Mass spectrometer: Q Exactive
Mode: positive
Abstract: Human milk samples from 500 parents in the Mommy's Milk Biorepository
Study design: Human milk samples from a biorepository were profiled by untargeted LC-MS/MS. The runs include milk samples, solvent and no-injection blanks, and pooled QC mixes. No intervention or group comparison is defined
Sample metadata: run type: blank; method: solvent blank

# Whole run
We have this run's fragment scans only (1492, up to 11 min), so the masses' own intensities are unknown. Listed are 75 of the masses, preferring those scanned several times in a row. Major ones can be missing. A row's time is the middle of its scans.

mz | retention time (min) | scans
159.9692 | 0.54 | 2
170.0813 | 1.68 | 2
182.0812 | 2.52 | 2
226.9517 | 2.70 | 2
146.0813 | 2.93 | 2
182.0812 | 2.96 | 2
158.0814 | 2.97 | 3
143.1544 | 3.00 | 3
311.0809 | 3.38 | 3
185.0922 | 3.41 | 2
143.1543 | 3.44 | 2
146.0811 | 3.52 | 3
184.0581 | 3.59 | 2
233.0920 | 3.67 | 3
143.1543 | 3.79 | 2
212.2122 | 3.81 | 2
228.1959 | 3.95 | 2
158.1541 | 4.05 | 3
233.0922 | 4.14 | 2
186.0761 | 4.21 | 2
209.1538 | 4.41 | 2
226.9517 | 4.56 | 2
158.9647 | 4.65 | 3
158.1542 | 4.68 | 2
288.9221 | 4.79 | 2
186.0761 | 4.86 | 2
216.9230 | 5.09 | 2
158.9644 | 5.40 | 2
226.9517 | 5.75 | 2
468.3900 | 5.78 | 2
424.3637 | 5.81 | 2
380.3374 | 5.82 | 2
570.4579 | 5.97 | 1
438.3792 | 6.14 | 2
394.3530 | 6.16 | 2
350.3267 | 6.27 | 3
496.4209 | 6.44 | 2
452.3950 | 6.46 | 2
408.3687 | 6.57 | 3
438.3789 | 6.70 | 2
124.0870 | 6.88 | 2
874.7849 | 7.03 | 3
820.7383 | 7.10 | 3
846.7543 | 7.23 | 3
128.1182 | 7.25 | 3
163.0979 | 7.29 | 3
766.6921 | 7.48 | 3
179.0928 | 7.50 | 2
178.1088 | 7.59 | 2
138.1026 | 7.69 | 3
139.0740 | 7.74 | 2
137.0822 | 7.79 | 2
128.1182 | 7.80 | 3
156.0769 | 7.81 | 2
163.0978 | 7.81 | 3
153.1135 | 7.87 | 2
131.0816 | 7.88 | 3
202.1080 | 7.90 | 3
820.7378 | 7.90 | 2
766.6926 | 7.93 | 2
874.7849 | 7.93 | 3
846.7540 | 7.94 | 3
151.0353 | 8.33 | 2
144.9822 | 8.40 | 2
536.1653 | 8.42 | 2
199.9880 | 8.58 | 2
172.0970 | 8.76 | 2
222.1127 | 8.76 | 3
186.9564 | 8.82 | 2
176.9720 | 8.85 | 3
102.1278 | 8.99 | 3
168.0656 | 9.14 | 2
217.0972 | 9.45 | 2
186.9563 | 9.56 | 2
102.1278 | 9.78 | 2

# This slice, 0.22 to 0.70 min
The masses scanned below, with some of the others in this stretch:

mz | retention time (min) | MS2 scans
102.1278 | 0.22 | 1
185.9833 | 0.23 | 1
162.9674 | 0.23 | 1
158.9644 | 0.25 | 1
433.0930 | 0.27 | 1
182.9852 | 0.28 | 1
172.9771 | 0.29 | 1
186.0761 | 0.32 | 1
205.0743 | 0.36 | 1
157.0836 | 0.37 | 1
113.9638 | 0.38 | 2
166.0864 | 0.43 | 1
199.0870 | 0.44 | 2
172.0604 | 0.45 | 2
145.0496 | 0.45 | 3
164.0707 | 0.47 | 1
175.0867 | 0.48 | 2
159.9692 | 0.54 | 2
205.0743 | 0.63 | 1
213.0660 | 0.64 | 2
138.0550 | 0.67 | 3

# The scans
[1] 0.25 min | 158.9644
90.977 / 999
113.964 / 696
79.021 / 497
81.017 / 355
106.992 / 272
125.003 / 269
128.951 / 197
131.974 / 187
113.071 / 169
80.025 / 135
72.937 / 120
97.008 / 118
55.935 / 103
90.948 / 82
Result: Likely salt cluster ion. This scan alone may not settle the call.

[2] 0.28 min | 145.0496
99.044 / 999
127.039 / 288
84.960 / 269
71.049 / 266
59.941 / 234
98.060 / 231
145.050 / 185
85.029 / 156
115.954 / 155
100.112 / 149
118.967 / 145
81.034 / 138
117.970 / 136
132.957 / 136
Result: The ion is C6H9O4+.

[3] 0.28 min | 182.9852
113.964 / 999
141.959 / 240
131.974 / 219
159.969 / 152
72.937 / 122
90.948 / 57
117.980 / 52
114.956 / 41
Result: Likely inorganic or metal-containing ion.

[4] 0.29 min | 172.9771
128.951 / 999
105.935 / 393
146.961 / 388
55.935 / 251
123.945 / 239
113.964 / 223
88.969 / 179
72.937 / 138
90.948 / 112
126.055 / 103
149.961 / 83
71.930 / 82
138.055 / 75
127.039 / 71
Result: Likely inorganic or metal-containing ion.

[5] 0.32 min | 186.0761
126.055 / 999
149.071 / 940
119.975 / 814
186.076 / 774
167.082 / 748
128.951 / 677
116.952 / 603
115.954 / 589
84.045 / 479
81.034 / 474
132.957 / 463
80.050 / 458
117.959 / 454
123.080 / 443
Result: The ion is C8H12NO4+. This scan alone may not settle the call. Much of the strong signal is not assigned to this ion.

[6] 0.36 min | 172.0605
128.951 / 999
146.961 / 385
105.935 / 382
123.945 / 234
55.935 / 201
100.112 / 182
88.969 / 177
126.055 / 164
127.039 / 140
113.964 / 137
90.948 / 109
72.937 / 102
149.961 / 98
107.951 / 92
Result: The ion is C7H10NO4+. This scan alone may not settle the call. Much of the strong signal is not assigned to this ion.

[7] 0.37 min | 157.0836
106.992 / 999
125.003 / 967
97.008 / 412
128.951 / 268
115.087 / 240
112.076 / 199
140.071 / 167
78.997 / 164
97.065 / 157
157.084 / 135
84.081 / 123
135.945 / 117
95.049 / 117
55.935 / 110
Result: Fragments with one fitting formula: 115.087 C5H11N2O+, 112.076 C6H10NO+, 84.081 C5H10N+.

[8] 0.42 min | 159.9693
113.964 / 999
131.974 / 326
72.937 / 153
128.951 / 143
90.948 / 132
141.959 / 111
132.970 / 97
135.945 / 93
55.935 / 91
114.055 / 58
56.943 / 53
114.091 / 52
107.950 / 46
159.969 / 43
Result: Likely inorganic or metal-containing ion.

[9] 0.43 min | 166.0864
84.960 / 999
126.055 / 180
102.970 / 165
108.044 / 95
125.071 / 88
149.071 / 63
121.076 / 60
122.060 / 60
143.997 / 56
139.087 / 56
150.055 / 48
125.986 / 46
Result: The ion is C9H12NO2+. This scan alone may not settle the call. Much of the strong signal is not assigned to this ion.

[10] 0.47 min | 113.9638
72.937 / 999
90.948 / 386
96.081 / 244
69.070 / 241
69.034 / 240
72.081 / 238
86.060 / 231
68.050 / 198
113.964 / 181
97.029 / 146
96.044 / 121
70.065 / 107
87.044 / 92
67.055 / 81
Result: Reads as iron adduct ion (FeC2H4NO+).

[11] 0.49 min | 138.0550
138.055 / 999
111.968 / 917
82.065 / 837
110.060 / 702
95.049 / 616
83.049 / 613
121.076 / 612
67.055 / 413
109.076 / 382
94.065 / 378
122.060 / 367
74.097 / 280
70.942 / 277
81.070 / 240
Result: The ion is C7H8NO2+.
Peaks: 67.055: C5H7+ (loss of C2HNO2) | 82.065: C5H8N+ (loss of C2O2) | 83.049: C5H7O+ (loss of C2HNO) | 94.065: C6H8N+ (loss of CO2) | 95.049: C6H7O+ (loss of HNCO) | 110.060: C6H8NO+ (loss of CO) | 138.055: C7H8NO2+ precursor

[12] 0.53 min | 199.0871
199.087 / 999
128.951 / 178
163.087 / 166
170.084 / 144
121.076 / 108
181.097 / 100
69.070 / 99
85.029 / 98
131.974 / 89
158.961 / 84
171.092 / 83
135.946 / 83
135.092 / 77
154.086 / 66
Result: Losses from the precursor: CO to 171.092. Fragments with one fitting formula: 171.092 C11H11N2+, 135.092 C8H11N2+, 121.076 C7H9N2+, 69.070 C5H9+.

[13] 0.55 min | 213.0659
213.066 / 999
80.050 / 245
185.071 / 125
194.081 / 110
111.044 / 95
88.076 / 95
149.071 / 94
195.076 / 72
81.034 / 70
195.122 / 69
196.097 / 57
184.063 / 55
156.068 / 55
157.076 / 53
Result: Likely formula C12H8N2O2 ([M+H]+, ion C12H9N2O2+).

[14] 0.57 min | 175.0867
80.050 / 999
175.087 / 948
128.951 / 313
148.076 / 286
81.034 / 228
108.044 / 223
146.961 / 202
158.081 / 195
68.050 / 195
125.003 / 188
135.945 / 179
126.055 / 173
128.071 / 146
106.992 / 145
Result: Best ion formula, uncertain: C10H11N2O+. This scan alone may not settle the call.
Peaks: 68.050: C4H6N+ | 80.050: C5H6N+ (loss of C5H5NO) | 81.034: C5H5O+ (loss of C5H6N2) | 108.044: C6H6NO+ (loss of C4H5N) | 148.076: C9H10NO+ (loss of HCN) | 175.087: C10H11N2O+ precursor

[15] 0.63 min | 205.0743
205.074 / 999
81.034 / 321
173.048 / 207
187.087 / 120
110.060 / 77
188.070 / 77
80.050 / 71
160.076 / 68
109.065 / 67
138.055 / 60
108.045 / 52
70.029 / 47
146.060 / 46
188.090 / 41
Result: Losses from the precursor: CH4O to 173.048. Fragments with one fitting formula: 138.055 C7H8NO2+, 110.060 C6H8NO+, 109.065 C7H9O+, 81.034 C5H5O+, 80.050 C5H6N+, 70.029 C3H4NO+.

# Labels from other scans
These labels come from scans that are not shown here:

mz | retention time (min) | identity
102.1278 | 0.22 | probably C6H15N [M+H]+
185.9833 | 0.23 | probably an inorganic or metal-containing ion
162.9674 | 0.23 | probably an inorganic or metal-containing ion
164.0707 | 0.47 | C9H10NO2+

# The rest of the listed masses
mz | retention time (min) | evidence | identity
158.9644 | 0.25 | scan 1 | probably a salt cluster ion
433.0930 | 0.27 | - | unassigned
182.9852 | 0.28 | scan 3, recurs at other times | probably an inorganic or metal-containing ion (perhaps background, or a peak's tail)
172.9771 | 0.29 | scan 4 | probably an inorganic or metal-containing ion
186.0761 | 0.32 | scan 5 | probably C8H12NO4+ (the spectrum may be mixed)
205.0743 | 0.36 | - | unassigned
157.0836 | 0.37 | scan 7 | unassigned
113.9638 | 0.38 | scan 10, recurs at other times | probably an iron adduct ion (perhaps background, or a peak's tail)
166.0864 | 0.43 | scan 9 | probably C9H12NO2+ (the spectrum may be mixed)
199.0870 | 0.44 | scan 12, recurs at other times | unassigned (perhaps background, or a peak's tail)
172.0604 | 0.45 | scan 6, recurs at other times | probably C7H10NO4+ (the spectrum may be mixed) (perhaps background, or a peak's tail)
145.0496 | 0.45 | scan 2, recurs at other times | probably C6H9O4+ (perhaps background, or a peak's tail)
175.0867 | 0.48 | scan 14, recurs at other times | tentatively C10H11N2O+ (perhaps background, or a peak's tail)
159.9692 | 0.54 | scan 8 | probably an inorganic or metal-containing ion
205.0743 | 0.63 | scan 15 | unassigned
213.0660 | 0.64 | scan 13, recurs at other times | probably C12H8N2O2 [M+H]+ (perhaps background, or a peak's tail)
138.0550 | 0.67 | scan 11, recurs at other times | C7H8NO2+ (perhaps background, or a peak's tail)